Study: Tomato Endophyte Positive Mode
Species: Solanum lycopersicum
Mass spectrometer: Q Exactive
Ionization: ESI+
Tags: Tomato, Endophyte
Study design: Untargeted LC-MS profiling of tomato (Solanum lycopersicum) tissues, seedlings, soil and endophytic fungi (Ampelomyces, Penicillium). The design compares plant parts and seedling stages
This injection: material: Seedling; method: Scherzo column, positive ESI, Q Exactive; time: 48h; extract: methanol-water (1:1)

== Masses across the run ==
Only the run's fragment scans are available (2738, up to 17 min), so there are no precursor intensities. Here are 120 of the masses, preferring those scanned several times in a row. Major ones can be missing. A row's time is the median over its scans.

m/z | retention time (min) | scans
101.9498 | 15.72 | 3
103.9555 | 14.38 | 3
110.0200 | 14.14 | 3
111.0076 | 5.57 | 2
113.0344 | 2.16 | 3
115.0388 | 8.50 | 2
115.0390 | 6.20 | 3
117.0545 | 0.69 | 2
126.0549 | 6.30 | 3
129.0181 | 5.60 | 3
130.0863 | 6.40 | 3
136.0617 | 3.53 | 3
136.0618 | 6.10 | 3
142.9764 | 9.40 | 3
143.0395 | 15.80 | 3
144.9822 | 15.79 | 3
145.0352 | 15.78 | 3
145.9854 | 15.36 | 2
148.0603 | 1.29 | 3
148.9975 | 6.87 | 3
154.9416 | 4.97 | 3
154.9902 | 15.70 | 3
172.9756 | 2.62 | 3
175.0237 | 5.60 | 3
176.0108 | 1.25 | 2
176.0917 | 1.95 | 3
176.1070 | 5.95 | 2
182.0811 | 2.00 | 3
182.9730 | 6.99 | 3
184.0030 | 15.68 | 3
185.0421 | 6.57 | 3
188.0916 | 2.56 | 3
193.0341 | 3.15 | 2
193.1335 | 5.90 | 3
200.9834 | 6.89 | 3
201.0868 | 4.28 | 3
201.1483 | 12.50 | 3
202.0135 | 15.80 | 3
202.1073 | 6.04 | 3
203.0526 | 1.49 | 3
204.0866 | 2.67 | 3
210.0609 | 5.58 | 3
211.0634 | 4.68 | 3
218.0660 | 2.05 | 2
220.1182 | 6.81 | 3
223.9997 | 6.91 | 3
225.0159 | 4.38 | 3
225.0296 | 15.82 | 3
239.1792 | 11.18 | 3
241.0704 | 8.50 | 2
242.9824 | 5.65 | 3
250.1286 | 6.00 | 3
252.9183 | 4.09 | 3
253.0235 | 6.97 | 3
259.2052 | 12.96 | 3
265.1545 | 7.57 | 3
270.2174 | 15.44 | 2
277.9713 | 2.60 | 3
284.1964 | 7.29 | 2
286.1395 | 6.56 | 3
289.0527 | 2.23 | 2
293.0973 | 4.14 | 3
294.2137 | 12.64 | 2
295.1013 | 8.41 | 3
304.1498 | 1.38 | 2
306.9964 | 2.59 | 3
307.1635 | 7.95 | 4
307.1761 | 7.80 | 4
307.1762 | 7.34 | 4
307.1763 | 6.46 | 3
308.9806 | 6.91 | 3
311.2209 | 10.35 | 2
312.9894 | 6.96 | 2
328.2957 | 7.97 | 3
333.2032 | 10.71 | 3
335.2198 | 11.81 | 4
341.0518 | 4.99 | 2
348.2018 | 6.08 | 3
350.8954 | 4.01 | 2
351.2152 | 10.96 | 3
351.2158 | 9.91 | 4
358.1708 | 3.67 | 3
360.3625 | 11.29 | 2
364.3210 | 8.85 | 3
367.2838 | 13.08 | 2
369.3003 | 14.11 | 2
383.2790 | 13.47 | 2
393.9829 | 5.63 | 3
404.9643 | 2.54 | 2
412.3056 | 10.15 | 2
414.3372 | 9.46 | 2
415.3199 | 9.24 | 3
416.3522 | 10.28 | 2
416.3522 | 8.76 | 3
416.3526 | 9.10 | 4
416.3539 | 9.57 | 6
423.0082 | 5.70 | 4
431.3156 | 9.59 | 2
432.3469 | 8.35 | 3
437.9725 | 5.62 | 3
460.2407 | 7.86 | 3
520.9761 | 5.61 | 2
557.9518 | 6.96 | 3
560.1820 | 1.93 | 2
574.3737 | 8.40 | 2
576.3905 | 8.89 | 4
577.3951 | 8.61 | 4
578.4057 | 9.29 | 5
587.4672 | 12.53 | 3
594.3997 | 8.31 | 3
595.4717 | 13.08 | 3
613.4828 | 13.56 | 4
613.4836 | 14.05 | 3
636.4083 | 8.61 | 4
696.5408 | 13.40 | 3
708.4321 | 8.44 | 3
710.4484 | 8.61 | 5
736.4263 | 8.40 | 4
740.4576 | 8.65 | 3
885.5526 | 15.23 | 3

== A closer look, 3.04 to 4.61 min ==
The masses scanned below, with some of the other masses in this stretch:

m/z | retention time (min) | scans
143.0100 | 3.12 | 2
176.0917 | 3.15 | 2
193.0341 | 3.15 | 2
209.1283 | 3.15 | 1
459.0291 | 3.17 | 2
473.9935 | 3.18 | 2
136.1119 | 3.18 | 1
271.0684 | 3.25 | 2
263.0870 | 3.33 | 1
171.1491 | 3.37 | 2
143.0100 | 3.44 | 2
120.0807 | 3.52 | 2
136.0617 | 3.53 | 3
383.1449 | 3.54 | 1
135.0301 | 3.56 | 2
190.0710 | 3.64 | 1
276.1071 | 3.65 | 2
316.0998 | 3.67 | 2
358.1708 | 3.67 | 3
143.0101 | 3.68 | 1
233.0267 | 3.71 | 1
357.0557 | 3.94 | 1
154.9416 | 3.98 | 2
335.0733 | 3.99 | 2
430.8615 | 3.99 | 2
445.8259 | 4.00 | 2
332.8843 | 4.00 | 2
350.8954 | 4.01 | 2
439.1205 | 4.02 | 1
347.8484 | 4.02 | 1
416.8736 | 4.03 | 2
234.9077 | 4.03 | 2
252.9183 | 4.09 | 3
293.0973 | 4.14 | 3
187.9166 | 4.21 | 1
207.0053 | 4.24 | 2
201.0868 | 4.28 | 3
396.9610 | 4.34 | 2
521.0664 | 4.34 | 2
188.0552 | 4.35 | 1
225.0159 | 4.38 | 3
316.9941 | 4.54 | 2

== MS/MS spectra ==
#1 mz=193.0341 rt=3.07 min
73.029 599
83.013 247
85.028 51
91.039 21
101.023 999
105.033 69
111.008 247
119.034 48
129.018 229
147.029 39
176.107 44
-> C6H9O7+; most likely C6H8O7 as [M+H]+. No structure assigned.
Structure candidates for C6H8O7 [M+H]+, most likely first:
Glucaro-1,4-lactone, O=C1OC(C(O)C(=O)O)C(O)C1O, p=0.30
3-hydroxypropane-1,1,3-tricarboxylic acid, O=C(O)C(O)CC(C(=O)O)C(=O)O, p=0.06
Isocitric acid, O=C(O)CC(C(=O)O)C(O)C(=O)O, p=0.05
galactaro-1,5-lactone, O=C1OC(C(=O)O)C(O)C(O)C1O, p=0.05
none of these, p=0.54
Fragment ions:
129.018: C5H5O4+ (loss of CH2O2 + H2O)
119.034: C4H7O4+ (loss of C2H2O3)
111.008: C5H3O3+
101.023: C4H5O3+ (loss of C2H4O4)
85.028: C4H5O2+
83.013: C4H3O2+
73.029: C3H5O2+

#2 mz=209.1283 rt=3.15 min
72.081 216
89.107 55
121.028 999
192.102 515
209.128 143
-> The ion is C11H17N2O2+. Class: Benzene and substituted derivatives.
Fragment ions:
209.128: C11H17N2O2+ (precursor)
192.102: C11H14NO2+ (loss of NH3)
121.028: C7H5O2+ (loss of C4H12N2)
89.107: C4H13N2+
72.081: C4H10N+

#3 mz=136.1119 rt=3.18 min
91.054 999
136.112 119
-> The ion is C9H14N+.
Fragment ions:
136.112: C9H14N+ (precursor)
91.054: C7H7+ (loss of C2H7N)

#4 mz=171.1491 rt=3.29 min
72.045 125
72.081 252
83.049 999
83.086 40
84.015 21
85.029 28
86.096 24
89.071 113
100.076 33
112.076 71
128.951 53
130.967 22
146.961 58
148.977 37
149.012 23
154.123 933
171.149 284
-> C9H19N2O+; most likely C9H18N2O as [M+H]+. No structure assigned.
Structure candidates for C9H18N2O [M+H]+, most likely first:
N-(4-aminobutyl)-3-methylbut-2-enamide, CC(C)=CC(=O)NCCCCN, p=0.36
N-(4-aminobutyl)-2-methylbut-2-enamide, CC=C(C)C(=O)NCCCCN, p=0.12
none of these, p=0.52
Fragment ions:
171.149: C9H19N2O+ (precursor)
154.123: C9H16NO+ (loss of NH3)
112.076: C6H10NO+ (loss of C3H9N)
89.071: C3H9N2O+ (loss of C6H10)
83.049: C5H7O+ (loss of C4H12N2)
72.081: C4H10N+ (loss of C5H9NO)
72.045: C3H6NO+ (loss of C6H13N)

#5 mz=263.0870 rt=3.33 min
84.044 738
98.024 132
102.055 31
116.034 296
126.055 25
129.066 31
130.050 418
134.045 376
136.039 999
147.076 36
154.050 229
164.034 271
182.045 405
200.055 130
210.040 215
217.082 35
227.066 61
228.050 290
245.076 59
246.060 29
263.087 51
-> C9H15N2O7+; most likely C9H14N2O7 as [M+H]+. No structure assigned. Class: Carboxylic acids and derivatives.
Structure candidates for C9H14N2O7 [M+H]+, most likely first:
NC(=O)CCC(NC(=O)C(O)CC(=O)O)C(=O)O (in silico), p=0.16
NC(CCC(=O)O)C(=O)NC(CC(=O)O)C(=O)O, p=0.07
none of these, p=0.77
Fragment ions:
263.087: C9H15N2O7+ (precursor)
245.076: C9H13N2O6+ (loss of H2O)
228.050: C9H10NO6+ (loss of H2O + NH3)
227.066: C9H11N2O5+ (loss of 2 H2O)
210.040: C9H8NO5+ (loss of 2 H2O + NH3)
200.055: C8H10NO5+ (loss of CH5NO2)
182.045: C8H8NO4+
164.034: C8H6NO3+
154.050: C7H8NO3+
136.039: C7H6NO2+
134.045: C4H8NO4+
130.050: C5H8NO3+
116.034: C4H6NO3+
98.024: C4H4NO2+
84.044: C4H6NO+

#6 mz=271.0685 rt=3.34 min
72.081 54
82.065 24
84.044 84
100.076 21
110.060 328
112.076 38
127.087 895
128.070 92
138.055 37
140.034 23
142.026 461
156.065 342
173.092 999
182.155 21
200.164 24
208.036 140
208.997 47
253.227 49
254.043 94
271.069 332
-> The ion is C7H16N2O7P+. Class: Carboxylic acids and derivatives.
Fragment ions:
271.069: C7H16N2O7P+ (precursor)
254.043: C7H13NO7P+ (loss of NH3)
208.036: C6H11NO5P+ (loss of CH5NO2)
173.092: C7H13N2O3+ (loss of H3PO4)
142.026: C2H9NO4P+
128.070: C6H10NO2+
127.087: C6H11N2O+
110.060: C6H8NO+
84.044: C4H6NO+
72.081: C4H10N+

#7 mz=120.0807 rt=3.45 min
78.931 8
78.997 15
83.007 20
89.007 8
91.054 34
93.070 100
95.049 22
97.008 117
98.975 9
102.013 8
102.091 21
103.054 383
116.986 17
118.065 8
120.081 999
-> The ion is C8H10N+. This scan alone may not settle the call.
Fragment ions:
120.081: C8H10N+ (precursor)
103.054: C8H7+ (loss of NH3)
93.070: C7H9+ (loss of HCN)
91.054: C7H7+ (loss of CH3N)

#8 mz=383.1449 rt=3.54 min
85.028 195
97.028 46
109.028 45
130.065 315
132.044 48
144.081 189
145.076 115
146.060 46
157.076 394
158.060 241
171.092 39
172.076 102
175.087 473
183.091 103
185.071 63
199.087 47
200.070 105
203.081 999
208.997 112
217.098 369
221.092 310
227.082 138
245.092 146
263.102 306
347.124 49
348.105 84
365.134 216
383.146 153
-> C17H23N2O8+; most likely C17H22N2O8 as [M+H]+. No structure assigned.
Fragment ions:
383.146: C17H23N2O8+ (precursor)
365.134: C17H21N2O7+ (loss of H2O)
347.124: C17H19N2O6+ (loss of 2 H2O)
263.102: C13H15N2O4+
245.092: C13H13N2O3+
221.092: C11H13N2O3+
217.098: C12H13N2O2+
203.081: C11H11N2O2+
200.070: C12H10NO2+
199.087: C12H11N2O+
185.071: C11H9N2O+
183.091: C12H11N2+
175.087: C10H11N2O+
172.076: C11H10NO+
158.060: C10H8NO+
157.076: C10H9N2+
146.060: C9H8NO+
145.076: C9H9N2+
144.081: C10H10N+
132.044: C8H6NO+
130.065: C9H8N+
109.028: C6H5O2+
97.028: C5H5O2+
85.028: C4H5O2+

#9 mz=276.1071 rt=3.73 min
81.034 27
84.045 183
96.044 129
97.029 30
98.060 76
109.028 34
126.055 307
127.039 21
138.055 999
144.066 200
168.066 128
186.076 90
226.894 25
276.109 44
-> The ion is C11H18NO7+. Class: Organooxygen compounds.
Fragment ions:
276.109: C11H18NO7+ (precursor)
186.076: C8H12NO4+ (loss of C3H6O3)
168.066: C8H10NO3+
144.066: C6H10NO3+
138.055: C7H8NO2+
126.055: C6H8NO2+
98.060: C5H8NO+
96.044: C5H6NO+
84.045: C4H6NO+

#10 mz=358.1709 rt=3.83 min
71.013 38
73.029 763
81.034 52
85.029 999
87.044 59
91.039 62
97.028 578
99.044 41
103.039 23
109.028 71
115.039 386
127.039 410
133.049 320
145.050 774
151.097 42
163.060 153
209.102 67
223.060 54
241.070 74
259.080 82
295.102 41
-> C13H28NO10+; most likely C13H24O10 as [M+NH4]+. No structure assigned. Class: Organooxygen compounds.
Structure candidates for C13H24O10 [M+NH4]+, most likely first:
Gaultherioside, CCOC1OC(COC2OCC(O)C(O)C2O)C(O)C(O)C1O, p=0.56
CCOC1OCC(O)C(O)C1OC1OC(CO)C(O)C(O)C1O, p=0.04
none of these, p=0.40
Fragment ions:
295.102: C11H19O9+
259.080: C11H15O7+
241.070: C11H13O6+
209.102: C8H17O6+
163.060: C6H11O5+
151.097: C6H15O4+
145.050: C6H9O4+
133.049: C5H9O4+
127.039: C6H7O3+
115.039: C5H7O3+
109.028: C6H5O2+
99.044: C5H7O2+
97.028: C5H5O2+
91.039: C3H7O3+
87.044: C4H7O2+
85.029: C4H5O2+
81.034: C5H5O+
73.029: C3H5O2+

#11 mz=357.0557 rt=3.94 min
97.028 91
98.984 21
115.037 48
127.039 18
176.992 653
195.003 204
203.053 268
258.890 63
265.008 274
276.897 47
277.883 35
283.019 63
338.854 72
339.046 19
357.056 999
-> C9H19NaO11P+; most likely C9H19O11P as [M+Na]+. No structure assigned.
Structure candidates for C9H19O11P [M+Na]+, most likely first:
Glycerylphosphoinositol, O=P(O)(OCC(O)CO)OC1C(O)C(O)C(O)C(O)C1O, p=0.40
O=P(O)(OC(CO)CO)OC1C(O)C(O)C(O)C(O)C1O (in silico), p=0.05
O=P(O)(OCC(O)CO)OC1OC(CO)C(O)C(O)C1O, p=0.04
none of these, p=0.51
Fragment ions:
357.056: C9H19NaO11P+ (precursor)
283.019: C6H13NaO9P+ (loss of C3H6O2)
265.008: C6H11NaO8P+ (loss of C3H8O3)
203.053: C6H12NaO6+
195.003: C3H9NaO6P+
176.992: C3H7NaO5P+
115.037: C3H8NaO3+
97.028: C5H5O2+

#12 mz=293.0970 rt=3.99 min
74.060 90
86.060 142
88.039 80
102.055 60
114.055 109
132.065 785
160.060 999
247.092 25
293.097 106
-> [M+H]+ of EDTA (C10H16N2O8); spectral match. O=C(O)CN(CCN(CC(=O)O)CC(=O)O)CC(=O)O. (Organic acids and derivatives / Carboxylic acids and derivatives).
Fragment ions:
293.097: C10H17N2O8+ (precursor)
247.092: C9H15N2O6+ (loss of CH2O2)
160.060: C6H10NO4+ from *CCN(CC(=O)O)CC(=O)O
132.065: C5H10NO3+
114.055: C5H8NO2+
102.055: C4H8NO2+
88.039: C3H6NO2+
86.060: C4H8NO+
74.060: C3H8NO+

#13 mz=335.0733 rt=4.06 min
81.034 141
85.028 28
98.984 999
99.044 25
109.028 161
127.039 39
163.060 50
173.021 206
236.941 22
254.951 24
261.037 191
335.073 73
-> Elutes with scan 11, and together they fit one molecule, C9H19O11P, as [M+Na]+ there and [M+H]+ here. So this ion is probably C9H20O11P+.
Structure candidates for C9H19O11P [M+H]+, most likely first:
Glycerylphosphoinositol, O=P(O)(OCC(O)CO)OC1C(O)C(O)C(O)C(O)C1O, p=0.39
O=P(O)(OCC(O)CO)OC1OC(CO)C(O)C(O)C1O, p=0.04
O=P(O)(OC(CO)CO)OC1C(O)C(O)C(O)C(O)C1O (in silico), p=0.03
none of these, p=0.54
Fragment ions:
335.073: C9H20O11P+ (precursor)
261.037: C6H14O9P+ (loss of C3H6O2)
173.021: C3H10O6P+
163.060: C6H11O5+
109.028: C6H5O2+
98.984: H4O4P+
81.034: C5H5O+

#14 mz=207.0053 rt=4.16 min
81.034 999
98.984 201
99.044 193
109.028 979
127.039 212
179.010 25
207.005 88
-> The ion is C6H8O6P+.
Fragment ions:
207.005: C6H8O6P+ (precursor)
127.039: C6H7O3+ (loss of HPO3)
109.028: C6H5O2+ (loss of H3PO4)
99.044: C5H7O2+
98.984: H4O4P+
81.034: C5H5O+

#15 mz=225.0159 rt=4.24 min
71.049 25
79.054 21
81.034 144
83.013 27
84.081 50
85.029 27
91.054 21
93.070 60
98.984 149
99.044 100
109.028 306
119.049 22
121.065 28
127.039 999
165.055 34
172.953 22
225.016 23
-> The ion is C6H10O7P+.
Structure candidates, most likely first:
O=P1(O)OCC2OC(O)C(O)C(O)C2O1 as [M+H-H2O]+, p=0.06
O=C1C=CC(C(O)COP(=O)(O)O)O1 as [M+H]+, p=0.04
O=C1COP(=O)(O)OCC(O)C(O)C1O as [M+H-H2O]+, p=0.04
none of these, p=0.86
Fragment ions:
225.016: C6H10O7P+ (precursor)
127.039: C6H7O3+ (loss of H3PO4)
109.028: C6H5O2+
99.044: C5H7O2+
98.984: H4O4P+
81.034: C5H5O+

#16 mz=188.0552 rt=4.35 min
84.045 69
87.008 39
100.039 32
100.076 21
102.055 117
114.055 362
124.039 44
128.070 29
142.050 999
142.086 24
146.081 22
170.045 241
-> The ion is C7H10NO5+. Class: Carboxylic acids and derivatives.
Structure candidates for C7H9NO5 [M+H]+, most likely first:
Macpca, O=C(O)CC(=O)NC1(C(=O)O)CC1, p=0.22
none of these, p=0.78
Fragment ions:
170.045: C7H8NO4+ (loss of H2O)
142.050: C6H8NO3+ (loss of CH2O2)
124.039: C6H6NO2+ (loss of CH2O2 + H2O)
114.055: C5H8NO2+ (loss of C2H2O3)
102.055: C4H8NO2+ (loss of C3H2O3)
84.045: C4H6NO+

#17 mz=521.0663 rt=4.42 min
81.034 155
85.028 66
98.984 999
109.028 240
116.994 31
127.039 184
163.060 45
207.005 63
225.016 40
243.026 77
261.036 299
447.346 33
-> The ion is C12H27O18P2+. Class: Organooxygen compounds.
Fragment ions:
261.036: C6H14O9P+
243.026: C6H12O8P+
225.016: C6H10O7P+
207.005: C6H8O6P+
163.060: C6H11O5+
127.039: C6H7O3+
109.028: C6H5O2+
98.984: H4O4P+
85.028: C4H5O2+
81.034: C5H5O+

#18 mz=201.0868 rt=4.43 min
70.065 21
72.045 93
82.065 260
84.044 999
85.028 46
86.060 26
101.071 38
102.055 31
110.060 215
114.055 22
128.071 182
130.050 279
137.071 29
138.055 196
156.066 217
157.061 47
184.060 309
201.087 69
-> The ion is C8H13N2O4+. Class: Carboxylic acids and derivatives.
Fragment ions:
201.087: C8H13N2O4+ (precursor)
184.060: C8H10NO4+ (loss of NH3)
157.061: C6H9N2O3+ (loss of C2H4O)
156.066: C7H10NO3+ (loss of CH3NO)
138.055: C7H8NO2+ (loss of CH5NO2)
130.050: C5H8NO3+ (loss of C3H5NO)
128.071: C6H10NO2+ (loss of C2H3NO2)
110.060: C6H8NO+ (loss of C2H5NO3)
85.028: C4H5O2+
84.044: C4H6NO+
82.065: C5H8N+
72.045: C3H6NO+

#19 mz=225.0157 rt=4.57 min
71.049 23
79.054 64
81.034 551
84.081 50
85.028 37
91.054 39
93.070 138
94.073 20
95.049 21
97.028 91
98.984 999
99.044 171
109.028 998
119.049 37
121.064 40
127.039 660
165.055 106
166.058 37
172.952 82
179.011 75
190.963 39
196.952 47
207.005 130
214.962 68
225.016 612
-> The ion is C6H10O7P+.
Structure candidates, most likely first:
O=P1(O)OCC2OC(O)C(O)C(O)C2O1 as [M+H-H2O]+, p=0.06
O=C1C=CC(C(O)COP(=O)(O)O)O1 as [M+H]+, p=0.04
O=C1COP(=O)(O)OCC(O)C(O)C1O as [M+H-H2O]+, p=0.04
none of these, p=0.86
Fragment ions:
225.016: C6H10O7P+ (precursor)
207.005: C6H8O6P+ (loss of H2O)
179.011: C5H8O5P+ (loss of CH2O2)
127.039: C6H7O3+ (loss of H3PO4)
109.028: C6H5O2+
99.044: C5H7O2+
98.984: H4O4P+
97.028: C5H5O2+
81.034: C5H5O+
79.054: C6H7+

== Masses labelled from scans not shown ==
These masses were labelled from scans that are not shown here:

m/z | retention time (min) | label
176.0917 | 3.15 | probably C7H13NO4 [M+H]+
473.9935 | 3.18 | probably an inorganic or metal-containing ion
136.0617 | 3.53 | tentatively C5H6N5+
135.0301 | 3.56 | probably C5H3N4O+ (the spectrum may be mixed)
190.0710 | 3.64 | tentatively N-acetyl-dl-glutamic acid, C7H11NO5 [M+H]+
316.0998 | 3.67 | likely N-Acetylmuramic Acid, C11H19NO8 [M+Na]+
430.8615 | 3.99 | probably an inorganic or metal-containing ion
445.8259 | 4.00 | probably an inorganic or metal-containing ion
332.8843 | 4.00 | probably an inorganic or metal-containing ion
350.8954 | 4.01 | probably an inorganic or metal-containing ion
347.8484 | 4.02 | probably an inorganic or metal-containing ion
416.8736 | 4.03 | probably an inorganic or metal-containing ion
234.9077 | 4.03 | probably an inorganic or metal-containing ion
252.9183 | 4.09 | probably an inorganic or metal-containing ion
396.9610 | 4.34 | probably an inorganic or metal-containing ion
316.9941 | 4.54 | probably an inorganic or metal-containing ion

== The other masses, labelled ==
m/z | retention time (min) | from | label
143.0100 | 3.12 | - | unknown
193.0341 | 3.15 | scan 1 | probably C6H8O7 [M+H]+
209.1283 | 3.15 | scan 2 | C11H17N2O2+
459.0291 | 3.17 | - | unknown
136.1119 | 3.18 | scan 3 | C9H14N+
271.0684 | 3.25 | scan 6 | C7H16N2O7P+
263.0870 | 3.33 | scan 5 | probably C9H14N2O7 [M+H]+
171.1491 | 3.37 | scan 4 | probably C9H18N2O [M+H]+
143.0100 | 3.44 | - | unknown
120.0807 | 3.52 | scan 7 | probably C8H10N+
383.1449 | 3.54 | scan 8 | probably C17H22N2O8 [M+H]+
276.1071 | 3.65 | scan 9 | C11H18NO7+
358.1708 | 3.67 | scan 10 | probably C13H24O10 [M+NH4]+
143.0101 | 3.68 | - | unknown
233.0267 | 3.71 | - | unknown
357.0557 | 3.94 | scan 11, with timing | probably [M+Na]+ of the molecule that gives 335.0733 (C9H19O11P)
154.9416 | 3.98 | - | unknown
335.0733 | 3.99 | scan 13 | probably C9H19O11P [M+H]+
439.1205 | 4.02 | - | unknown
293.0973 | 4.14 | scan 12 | putatively EDTA, C10H16N2O8 [M+H]+, usually a lab contaminant
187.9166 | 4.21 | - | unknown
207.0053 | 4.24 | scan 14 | C6H8O6P+
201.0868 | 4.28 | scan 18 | C8H13N2O4+
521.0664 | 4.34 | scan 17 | C12H27O18P2+
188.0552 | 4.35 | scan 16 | C7H10NO5+
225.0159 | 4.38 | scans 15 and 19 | C6H10O7P+

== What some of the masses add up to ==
- At 3.99 min, 2 masses probably come from one molecule, C9H19O11P: 335.0733 [M+H]+ and 357.0557 [M+Na]+.